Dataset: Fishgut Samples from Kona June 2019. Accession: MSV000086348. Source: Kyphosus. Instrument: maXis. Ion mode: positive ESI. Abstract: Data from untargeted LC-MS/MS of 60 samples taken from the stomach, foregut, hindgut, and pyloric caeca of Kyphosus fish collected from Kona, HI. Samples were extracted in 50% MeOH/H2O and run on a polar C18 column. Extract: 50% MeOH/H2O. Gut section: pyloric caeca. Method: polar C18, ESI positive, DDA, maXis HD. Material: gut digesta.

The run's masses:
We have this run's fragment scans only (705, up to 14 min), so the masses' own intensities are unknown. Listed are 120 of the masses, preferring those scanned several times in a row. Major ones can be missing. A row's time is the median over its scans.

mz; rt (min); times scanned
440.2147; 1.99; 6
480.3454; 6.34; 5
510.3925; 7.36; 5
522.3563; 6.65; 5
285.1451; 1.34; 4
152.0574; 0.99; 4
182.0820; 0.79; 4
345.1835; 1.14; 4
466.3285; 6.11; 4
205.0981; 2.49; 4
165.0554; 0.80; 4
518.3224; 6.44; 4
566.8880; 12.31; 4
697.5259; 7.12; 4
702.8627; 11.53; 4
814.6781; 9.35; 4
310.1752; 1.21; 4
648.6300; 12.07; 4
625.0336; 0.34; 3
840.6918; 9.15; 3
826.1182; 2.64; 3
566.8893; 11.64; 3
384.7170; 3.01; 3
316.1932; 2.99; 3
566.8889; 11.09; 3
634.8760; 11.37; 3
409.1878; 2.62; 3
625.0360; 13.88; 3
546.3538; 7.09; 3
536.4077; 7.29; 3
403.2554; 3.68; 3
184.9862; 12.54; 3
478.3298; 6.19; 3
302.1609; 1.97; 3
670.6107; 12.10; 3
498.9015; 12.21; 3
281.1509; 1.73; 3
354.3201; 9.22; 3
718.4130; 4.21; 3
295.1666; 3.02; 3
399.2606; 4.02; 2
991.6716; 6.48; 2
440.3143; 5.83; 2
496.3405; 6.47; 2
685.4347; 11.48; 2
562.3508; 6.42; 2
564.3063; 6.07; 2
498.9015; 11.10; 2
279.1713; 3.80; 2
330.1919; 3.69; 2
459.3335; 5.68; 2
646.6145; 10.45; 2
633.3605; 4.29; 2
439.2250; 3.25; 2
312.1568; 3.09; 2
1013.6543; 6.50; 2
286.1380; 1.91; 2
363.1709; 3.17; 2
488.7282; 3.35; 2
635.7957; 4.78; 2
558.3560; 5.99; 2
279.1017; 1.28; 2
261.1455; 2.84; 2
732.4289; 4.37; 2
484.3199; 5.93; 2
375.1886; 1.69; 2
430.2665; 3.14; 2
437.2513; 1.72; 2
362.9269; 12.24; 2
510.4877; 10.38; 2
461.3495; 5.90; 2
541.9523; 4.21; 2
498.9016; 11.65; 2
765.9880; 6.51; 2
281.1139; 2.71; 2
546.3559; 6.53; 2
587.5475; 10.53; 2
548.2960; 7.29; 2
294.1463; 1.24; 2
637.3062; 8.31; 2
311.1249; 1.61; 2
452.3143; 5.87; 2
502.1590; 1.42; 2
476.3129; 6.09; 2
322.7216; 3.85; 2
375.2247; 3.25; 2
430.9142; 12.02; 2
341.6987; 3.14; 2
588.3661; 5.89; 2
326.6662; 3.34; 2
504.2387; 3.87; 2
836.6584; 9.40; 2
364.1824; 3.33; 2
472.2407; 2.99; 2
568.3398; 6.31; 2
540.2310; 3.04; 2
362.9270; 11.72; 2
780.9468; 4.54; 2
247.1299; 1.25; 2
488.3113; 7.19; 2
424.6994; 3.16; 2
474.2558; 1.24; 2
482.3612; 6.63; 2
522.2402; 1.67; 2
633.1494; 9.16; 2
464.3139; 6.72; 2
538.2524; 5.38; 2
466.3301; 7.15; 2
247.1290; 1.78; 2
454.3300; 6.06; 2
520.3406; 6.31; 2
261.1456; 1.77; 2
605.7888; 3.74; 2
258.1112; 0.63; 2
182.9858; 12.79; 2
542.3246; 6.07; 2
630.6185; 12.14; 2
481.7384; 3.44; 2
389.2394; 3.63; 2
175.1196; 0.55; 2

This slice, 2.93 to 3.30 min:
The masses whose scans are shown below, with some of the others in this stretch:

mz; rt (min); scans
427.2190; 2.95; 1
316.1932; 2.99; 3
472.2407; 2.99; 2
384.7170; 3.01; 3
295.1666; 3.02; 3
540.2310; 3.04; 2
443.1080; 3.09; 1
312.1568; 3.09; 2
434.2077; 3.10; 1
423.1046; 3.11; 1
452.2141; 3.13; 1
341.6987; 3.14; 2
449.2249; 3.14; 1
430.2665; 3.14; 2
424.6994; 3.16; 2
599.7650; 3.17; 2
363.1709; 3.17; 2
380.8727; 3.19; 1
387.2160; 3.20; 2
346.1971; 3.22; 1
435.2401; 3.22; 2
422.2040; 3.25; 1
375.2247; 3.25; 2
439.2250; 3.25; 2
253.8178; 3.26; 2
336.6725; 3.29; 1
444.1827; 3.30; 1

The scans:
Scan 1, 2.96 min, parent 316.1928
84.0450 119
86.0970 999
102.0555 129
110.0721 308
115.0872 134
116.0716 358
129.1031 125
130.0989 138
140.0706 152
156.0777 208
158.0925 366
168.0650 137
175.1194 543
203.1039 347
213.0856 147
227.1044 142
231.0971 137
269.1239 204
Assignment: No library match. Formula: undetermined. Fragments with one fitting formula: 116.0716 C5H10NO2+, 115.0872 C5H11N2O+, 102.0555 C4H8NO2+, 86.0970 C5H12N+, 84.0450 C4H6NO+. Possible markers: 86.0970 (leucine or isoleucine immonium).

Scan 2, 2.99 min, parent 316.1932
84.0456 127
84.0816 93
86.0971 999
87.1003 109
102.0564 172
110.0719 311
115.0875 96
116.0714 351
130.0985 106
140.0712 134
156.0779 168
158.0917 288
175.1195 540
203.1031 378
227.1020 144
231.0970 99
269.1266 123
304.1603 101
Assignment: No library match. Formula: undetermined. Fragments with one fitting formula: 116.0714 C5H10NO2+, 115.0875 C5H11N2O+, 102.0564 C4H8NO2+, 86.0971 C5H12N+, 84.0816 C5H10N+, 84.0456 C4H6NO+. Possible markers: 86.0971 (leucine or isoleucine immonium).

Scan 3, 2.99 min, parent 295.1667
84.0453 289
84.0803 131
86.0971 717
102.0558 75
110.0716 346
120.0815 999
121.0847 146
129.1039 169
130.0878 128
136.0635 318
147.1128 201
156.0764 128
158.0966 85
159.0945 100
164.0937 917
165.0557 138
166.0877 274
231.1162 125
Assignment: [M+H]+ of C15H22N2O4; probably H-Leu-Tyr-OH, CC(C)CC(N)C(=O)NC(Cc1ccc(O)cc1)C(=O)O or a near isomer. Estimated probability 0.73. Class: Carboxylic acids and derivatives.
Ranked candidates for C15H22N2O4 [M+H]+:
  0.11 H-Leu-Tyr-OH, CC(C)CC(N)C(=O)NC(Cc1ccc(O)cc1)C(=O)O
  0.05 2-(6-aminohexanoylamino)-3-(4-hydroxyphenyl)propanoic acid, NCCCCCC(=O)NC(Cc1ccc(O)cc1)C(=O)O
  0.84 none of these
Peak formulas, by exact mass:
  84.0453 C4H6NO+
  84.0803 C5H10N+
  86.0971 C5H12N+
  102.0558 C4H8NO2+ loss of C11H15NO2
  130.0878 C6H12NO2+ loss of C9H11NO2
  136.0635 C7H8N2O+•
  147.1128 C6H15N2O2+ loss of C9H8O2
  158.0966 C11H12N+ loss of C4H11NO4
  165.0557 C9H9O3+ loss of C6H14N2O
  166.0877 C9H12NO2+ loss of C6H11NO2

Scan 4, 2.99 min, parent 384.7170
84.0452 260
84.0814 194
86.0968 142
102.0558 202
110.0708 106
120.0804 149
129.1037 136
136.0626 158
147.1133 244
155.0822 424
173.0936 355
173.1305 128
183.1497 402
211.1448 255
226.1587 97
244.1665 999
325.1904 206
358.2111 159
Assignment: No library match. Formula: undetermined. Fragments with one fitting formula: 147.1133 C6H15N2O2+, 102.0558 C4H8NO2+, 86.0968 C5H12N+, 84.0814 C5H10N+, 84.0452 C4H6NO+. Possible markers: 84.0814 (lysine or pipecolate immonium), 84.0452 (glutamate or glutamine fragment).

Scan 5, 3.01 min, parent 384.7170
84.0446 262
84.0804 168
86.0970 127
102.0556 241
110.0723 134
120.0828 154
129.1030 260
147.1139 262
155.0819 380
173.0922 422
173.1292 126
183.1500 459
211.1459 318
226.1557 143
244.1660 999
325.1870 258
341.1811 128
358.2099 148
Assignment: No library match. Formula: undetermined. Fragments with one fitting formula: 102.0556 C4H8NO2+, 86.0970 C5H12N+, 84.0804 C5H10N+, 84.0446 C4H6NO+. Possible markers: 84.0804 (lysine or pipecolate immonium), 84.0446 (glutamate or glutamine fragment).

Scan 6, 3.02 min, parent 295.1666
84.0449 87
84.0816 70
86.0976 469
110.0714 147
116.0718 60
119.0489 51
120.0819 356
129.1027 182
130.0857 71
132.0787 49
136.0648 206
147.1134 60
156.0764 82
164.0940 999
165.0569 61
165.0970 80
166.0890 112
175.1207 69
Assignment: Likely formula C15H22N2O4 ([M+H]+, ion C15H23N2O4+).

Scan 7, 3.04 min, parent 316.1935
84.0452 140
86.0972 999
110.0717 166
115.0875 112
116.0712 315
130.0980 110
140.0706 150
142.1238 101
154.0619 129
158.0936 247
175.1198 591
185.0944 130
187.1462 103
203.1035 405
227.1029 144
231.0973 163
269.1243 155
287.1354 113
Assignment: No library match. Formula: undetermined. Fragments with one fitting formula: 142.1238 C8H16NO+, 116.0712 C5H10NO2+, 115.0875 C5H11N2O+, 86.0972 C5H12N+, 84.0452 C4H6NO+. Possible markers: 86.0972 (leucine or isoleucine immonium).

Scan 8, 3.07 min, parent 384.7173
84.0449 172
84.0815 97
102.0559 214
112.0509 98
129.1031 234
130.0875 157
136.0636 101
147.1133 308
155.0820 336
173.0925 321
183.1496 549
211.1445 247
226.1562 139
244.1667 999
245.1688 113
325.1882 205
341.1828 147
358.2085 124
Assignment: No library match. Formula: undetermined. Fragments with one fitting formula: 173.0925 C7H13N2O3+, 147.1133 C6H15N2O2+, 130.0875 C6H12NO2+, 102.0559 C4H8NO2+, 84.0815 C5H10N+, 84.0449 C4H6NO+. Possible markers: 84.0449 (glutamate or glutamine fragment).

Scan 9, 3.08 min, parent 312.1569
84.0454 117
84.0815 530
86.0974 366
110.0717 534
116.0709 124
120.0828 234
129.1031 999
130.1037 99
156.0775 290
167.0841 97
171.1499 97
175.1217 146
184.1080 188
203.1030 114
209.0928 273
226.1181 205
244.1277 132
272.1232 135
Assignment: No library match. Formula: undetermined. Fragments with one fitting formula: 116.0709 C5H10NO2+, 86.0974 C5H12N+, 84.0815 C5H10N+, 84.0454 C4H6NO+. Possible markers: 86.0974 (leucine or isoleucine immonium), 84.0815 (lysine or pipecolate immonium).

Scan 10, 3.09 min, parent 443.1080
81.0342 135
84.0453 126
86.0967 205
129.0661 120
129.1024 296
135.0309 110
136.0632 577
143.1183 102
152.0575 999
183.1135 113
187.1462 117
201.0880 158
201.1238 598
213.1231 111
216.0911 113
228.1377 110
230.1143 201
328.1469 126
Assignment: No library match. Formula candidates: C15H20N6O8P+, score 0.20. Fragments with one fitting formula: 129.0661 C5H9N2O2+, 86.0967 C5H12N+, 84.0453 C4H6NO+, 81.0342 C5H5O+. Possible markers: 86.0967 (leucine or isoleucine immonium).

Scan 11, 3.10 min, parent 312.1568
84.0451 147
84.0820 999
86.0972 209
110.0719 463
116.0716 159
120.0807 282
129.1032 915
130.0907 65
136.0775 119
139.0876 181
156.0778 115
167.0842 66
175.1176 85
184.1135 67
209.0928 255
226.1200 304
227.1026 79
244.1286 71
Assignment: Best ion formula, uncertain: C14H22N3O5+. Another ion of the same compound would help confirm this. Estimated probability 0.53.
Peak formulas, by exact mass:
  84.0451 C4H6NO+
  84.0820 C5H10N+
  86.0972 C5H12N+
  110.0719 C5H8N3+
  116.0716 C5H10NO2+ loss of C9H12N2O3
  139.0876 C7H11N2O+ loss of C7H11NO4
  156.0778 C6H10N3O2+ loss of C8H12O3
  184.1135 C13H14N+
  209.0928 C10H13N2O3+ loss of C4H9NO2
  226.1200 C10H16N3O3+ loss of C4H6O2
  227.1026 C10H15N2O4+ loss of C4H7NO

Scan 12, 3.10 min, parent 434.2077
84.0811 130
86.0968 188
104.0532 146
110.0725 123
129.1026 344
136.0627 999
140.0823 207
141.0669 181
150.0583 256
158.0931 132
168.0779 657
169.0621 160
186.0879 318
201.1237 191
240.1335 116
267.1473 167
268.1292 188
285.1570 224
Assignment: Best ion formula, uncertain: C17H32N5O6S+. Estimated probability 0.52.
Peak formulas, by exact mass:
  84.0811 C5H10N+
  86.0968 C5H12N+
  104.0532 C4H10NS+
  110.0725 C5H8N3+
  136.0627 C5H6N5+
  140.0823 C6H10N3O+
  141.0669 C6H9N2O2+
  150.0583 C5H12NO2S+
  158.0931 C6H12N3O2+
  168.0779 C7H10N3O2+
  169.0621 C7H9N2O3+
  186.0879 C7H12N3O3+
  201.1237 C9H17N2O3+
  267.1473 C12H19N4O3+ loss of C5H13NO3S
  268.1292 C12H18N3O4+ loss of C5H14N2O2S
  285.1570 C12H21N4O4+ loss of C5H11NO2S

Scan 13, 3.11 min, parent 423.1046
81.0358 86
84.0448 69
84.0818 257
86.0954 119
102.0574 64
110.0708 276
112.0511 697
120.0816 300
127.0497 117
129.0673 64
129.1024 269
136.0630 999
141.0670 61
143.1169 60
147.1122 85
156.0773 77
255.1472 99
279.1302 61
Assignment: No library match. Formula: undetermined. Fragments with one fitting formula: 84.0818 C5H10N+, 84.0448 C4H6NO+. Possible markers: 84.0818 (lysine or pipecolate immonium).

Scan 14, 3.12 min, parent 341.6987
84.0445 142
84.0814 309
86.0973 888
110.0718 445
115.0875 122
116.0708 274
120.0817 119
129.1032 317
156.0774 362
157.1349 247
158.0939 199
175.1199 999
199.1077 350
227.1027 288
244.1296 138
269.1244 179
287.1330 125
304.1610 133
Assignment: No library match. Formula: undetermined. Fragments with one fitting formula: 116.0708 C5H10NO2+, 115.0875 C5H11N2O+, 86.0973 C5H12N+, 84.0814 C5H10N+, 84.0445 C4H6NO+. Possible markers: 86.0973 (leucine or isoleucine immonium), 84.0814 (lysine or pipecolate immonium).

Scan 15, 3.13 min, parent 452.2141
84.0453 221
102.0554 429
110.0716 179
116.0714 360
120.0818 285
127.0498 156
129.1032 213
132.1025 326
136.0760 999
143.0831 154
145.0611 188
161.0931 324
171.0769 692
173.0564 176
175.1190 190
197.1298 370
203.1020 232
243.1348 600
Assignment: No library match. Formula: undetermined. Fragments with one fitting formula: 171.0769 C7H11N2O3+, 145.0611 C5H9N2O3+, 116.0714 C5H10NO2+, 102.0554 C4H8NO2+, 84.0453 C4H6NO+. Possible markers: 84.0453 (glutamate or glutamine fragment).

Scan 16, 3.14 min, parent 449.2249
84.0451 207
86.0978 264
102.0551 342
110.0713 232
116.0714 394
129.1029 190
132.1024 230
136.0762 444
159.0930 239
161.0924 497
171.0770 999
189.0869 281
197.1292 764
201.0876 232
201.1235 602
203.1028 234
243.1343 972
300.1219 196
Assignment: Likely formula C18H32N4O9 ([M+H]+, ion C18H33N4O9+). Estimated probability 0.86.
Ranked candidates for C18H32N4O9 [M+H]+:
  0.11 CC(C)CC(NC(=O)C(CCC(=O)O)NC(=O)C(NC(=O)C(N)CO)C(C)O)C(=O)O (in silico)
  0.05 CCC(C)C(NC(=O)C(CCC(=O)O)NC(=O)C(NC(=O)C(N)CO)C(C)O)C(=O)O (in silico)
  0.84 none of these
Peak formulas, by exact mass:
  84.0451 C4H6NO+
  86.0978 C5H12N+
  102.0551 C4H8NO2+
  110.0713 C5H8N3+
  116.0714 C5H10NO2+
  132.1024 C6H14NO2+
  136.0762 C8H10NO+
  159.0930 C10H11N2+
  161.0924 C6H13N2O3+
  171.0770 C7H11N2O3+
  189.0869 C7H13N2O4+
  197.1292 C10H17N2O2+
  201.0876 C8H13N2O4+
  201.1235 C9H17N2O3+
  203.1028 C8H15N2O4+
  243.1343 C11H19N2O4+

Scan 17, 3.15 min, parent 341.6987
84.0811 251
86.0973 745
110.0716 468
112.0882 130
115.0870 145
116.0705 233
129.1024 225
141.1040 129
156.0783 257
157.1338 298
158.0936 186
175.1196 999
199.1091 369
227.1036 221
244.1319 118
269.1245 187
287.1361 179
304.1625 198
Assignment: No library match. Formula: undetermined. Fragments with one fitting formula: 116.0705 C5H10NO2+, 115.0870 C5H11N2O+, 86.0973 C5H12N+, 84.0811 C5H10N+. Possible markers: 86.0973 (leucine or isoleucine immonium), 84.0811 (lysine or pipecolate immonium).

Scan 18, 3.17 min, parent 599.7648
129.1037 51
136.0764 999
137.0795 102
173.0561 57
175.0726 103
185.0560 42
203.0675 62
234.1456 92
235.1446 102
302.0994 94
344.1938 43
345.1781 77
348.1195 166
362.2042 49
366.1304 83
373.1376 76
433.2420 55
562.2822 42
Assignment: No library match. Formula: undetermined. Fragments with one fitting formula: 173.0561 C6H9N2O4+.

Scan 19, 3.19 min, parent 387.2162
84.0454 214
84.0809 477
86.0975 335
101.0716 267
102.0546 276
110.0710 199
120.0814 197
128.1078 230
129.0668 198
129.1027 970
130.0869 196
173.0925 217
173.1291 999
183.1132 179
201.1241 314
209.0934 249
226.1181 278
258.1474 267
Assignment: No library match. Formula: undetermined. Fragments with one fitting formula: 173.0925 C7H13N2O3+, 102.0546 C4H8NO2+, 101.0716 C4H9N2O+, 86.0975 C5H12N+, 84.0809 C5H10N+, 84.0454 C4H6NO+. Possible markers: 86.0975 (leucine or isoleucine immonium), 84.0809 (lysine or pipecolate immonium), 84.0454 (glutamate or glutamine fragment).

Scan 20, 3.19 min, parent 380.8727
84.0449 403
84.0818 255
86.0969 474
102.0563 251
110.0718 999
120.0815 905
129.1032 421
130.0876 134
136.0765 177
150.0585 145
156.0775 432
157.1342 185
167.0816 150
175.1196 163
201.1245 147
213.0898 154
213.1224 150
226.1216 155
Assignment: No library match. Formula: undetermined. Fragments with one fitting formula: 130.0876 C6H12NO2+, 102.0563 C4H8NO2+, 86.0969 C5H12N+, 84.0818 C5H10N+, 84.0449 C4H6NO+. Possible markers: 86.0969 (leucine or isoleucine immonium), 84.0818 (lysine or pipecolate immonium), 84.0449 (glutamate or glutamine fragment).

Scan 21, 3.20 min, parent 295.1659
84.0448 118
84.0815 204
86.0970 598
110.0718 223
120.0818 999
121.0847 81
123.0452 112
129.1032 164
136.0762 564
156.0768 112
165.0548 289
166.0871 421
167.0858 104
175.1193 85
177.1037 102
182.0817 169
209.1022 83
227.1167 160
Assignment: Tentatively H-Leu-Tyr-OH, CC(C)CC(N)C(=O)NC(Cc1ccc(O)cc1)C(=O)O or a related isomer (C15H22N2O4, [M+H]+). Estimated probability 0.65. Class: Carboxylic acids and derivatives.
Ranked candidates for C15H22N2O4 [M+H]+:
  0.08 H-Leu-Tyr-OH, CC(C)CC(N)C(=O)NC(Cc1ccc(O)cc1)C(=O)O
  0.03 2-(6-aminohexanoylamino)-3-(4-hydroxyphenyl)propanoic acid, NCCCCCC(=O)NC(Cc1ccc(O)cc1)C(=O)O
  0.89 none of these
Peak formulas, by exact mass:
  84.0448 C4H6NO+
  84.0815 C5H10N+
  86.0970 C5H12N+
  123.0452 C7H7O2+ loss of C8H16N2O2
  136.0762 C8H10NO+ loss of C7H13NO3
  165.0548 C9H9O3+ loss of C6H14N2O
  166.0871 C9H12NO2+ loss of C6H11NO2
  167.0858 C13H11+
  177.1037 C10H13N2O+ loss of C5H10O3
  182.0817 C9H12NO3+ loss of C6H11NO
  227.1167 C11H17NO4+•

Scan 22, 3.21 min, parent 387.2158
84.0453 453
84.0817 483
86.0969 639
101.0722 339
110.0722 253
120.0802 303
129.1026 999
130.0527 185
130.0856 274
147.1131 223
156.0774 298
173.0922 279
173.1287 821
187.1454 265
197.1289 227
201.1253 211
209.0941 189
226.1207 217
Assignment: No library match. Formula: undetermined. Fragments with one fitting formula: 147.1131 C6H15N2O2+, 101.0722 C4H9N2O+, 86.0969 C5H12N+, 84.0817 C5H10N+, 84.0453 C4H6NO+. Possible markers: 86.0969 (leucine or isoleucine immonium), 84.0817 (lysine or pipecolate immonium), 84.0453 (glutamate or glutamine fragment).

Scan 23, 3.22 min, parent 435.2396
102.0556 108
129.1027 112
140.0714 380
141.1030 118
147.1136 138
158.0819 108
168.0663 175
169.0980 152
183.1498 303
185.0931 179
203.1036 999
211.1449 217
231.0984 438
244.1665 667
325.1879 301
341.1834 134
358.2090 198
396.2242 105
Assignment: Likely magnesium adduct ion: MgC15H38N3O8Na+. Estimated probability 0.59.

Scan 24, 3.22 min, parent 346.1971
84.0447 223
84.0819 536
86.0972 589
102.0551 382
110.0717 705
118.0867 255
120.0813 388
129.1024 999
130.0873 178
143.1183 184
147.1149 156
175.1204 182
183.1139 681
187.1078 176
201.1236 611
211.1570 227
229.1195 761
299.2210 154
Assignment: Tentatively Glu-Val-Val, CC(C)C(NC(=O)C(NC(=O)C(N)CCC(=O)O)C(C)C)C(=O)O or a related isomer (C15H27N3O6, [M+H]+). Estimated probability 0.51.
Ranked candidates for C15H27N3O6 [M+H]+:
  0.37 Glu-Val-Val, CC(C)C(NC(=O)C(NC(=O)C(N)CCC(=O)O)C(C)C)C(=O)O
  0.63 none of these
Peak formulas, by exact mass:
  84.0447 C4H6NO+
  84.0819 C5H10N+
  86.0972 C5H12N+
  102.0551 C4H8NO2+
  110.0717 C5H8N3+
  118.0867 C5H12NO2+
  130.0873 C6H12NO2+
  143.1183 C7H15N2O+
  183.1139 C9H15N2O2+ loss of C6H13NO4
  187.1078 C8H15N2O3+ loss of C7H13NO3
  201.1236 C9H17N2O3+ loss of C6H11NO3
  229.1195 C10H17N2O4+ loss of C5H11NO2

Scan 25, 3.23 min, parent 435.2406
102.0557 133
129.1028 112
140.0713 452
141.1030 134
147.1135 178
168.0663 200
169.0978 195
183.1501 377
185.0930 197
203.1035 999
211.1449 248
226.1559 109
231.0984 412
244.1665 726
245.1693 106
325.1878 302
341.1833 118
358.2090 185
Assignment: Likely magnesium adduct ion: MgC15H38N3O8Na+. Estimated probability 0.59.

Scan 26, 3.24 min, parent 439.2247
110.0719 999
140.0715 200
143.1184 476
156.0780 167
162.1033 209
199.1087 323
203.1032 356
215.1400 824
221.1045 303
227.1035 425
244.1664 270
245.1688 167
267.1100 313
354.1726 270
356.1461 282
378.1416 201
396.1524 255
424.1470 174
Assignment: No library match. Formula: undetermined.

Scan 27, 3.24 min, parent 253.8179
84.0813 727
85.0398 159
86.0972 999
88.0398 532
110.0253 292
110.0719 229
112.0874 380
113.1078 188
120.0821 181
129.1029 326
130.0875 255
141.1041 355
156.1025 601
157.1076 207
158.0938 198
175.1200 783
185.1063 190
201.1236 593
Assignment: The ion is C3BrCl2KNO+. Some main peaks are unassigned, so the spectrum may be mixed.

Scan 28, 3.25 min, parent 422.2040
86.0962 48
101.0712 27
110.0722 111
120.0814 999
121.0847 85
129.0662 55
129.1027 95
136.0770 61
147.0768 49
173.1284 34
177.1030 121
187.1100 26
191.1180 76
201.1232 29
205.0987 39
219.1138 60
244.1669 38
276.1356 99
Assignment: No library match. Formula: undetermined. Fragments with one fitting formula: 136.0770 C8H10NO+, 129.0662 C5H9N2O2+.

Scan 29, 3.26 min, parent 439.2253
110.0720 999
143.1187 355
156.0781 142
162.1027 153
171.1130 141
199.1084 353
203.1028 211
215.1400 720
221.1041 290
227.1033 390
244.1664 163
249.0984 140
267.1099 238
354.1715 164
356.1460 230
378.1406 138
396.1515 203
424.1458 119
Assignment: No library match. Formula: undetermined. Fragments with one fitting formula: 162.1027 C9H12N3+.

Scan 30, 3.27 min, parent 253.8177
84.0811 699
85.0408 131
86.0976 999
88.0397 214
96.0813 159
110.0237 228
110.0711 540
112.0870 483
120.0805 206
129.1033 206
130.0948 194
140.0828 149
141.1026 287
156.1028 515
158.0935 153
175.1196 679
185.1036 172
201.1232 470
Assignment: The ion is C3BrCl2KNO+. Some main peaks are unassigned, so the spectrum may be mixed.

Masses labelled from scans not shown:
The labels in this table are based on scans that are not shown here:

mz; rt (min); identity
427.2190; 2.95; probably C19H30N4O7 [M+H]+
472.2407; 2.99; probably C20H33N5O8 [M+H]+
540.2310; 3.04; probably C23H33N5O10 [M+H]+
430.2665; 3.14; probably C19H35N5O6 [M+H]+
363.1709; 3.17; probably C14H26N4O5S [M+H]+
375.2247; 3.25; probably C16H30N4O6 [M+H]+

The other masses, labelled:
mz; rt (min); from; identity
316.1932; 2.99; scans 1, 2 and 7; unassigned
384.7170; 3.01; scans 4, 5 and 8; unassigned
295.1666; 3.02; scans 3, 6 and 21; likely H-Leu-Tyr-OH or an isomer, C15H22N2O4 [M+H]+
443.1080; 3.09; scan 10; unassigned
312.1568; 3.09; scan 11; tentatively C14H22N3O5+
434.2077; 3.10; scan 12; tentatively C17H32N5O6S+
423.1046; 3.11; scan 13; unassigned
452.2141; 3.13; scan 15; unassigned
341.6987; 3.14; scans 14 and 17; unassigned
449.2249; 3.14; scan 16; probably C18H32N4O9 [M+H]+
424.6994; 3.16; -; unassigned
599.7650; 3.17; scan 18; unassigned
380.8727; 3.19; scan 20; unassigned
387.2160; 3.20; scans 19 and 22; unassigned
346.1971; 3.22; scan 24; tentatively Glu-Val-Val or an isomer, C15H27N3O6 [M+H]+
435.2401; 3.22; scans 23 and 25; probably a magnesium adduct ion
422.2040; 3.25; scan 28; unassigned
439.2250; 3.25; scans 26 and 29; unassigned
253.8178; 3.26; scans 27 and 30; probably C3BrCl2KNO+ (the spectrum may be mixed)
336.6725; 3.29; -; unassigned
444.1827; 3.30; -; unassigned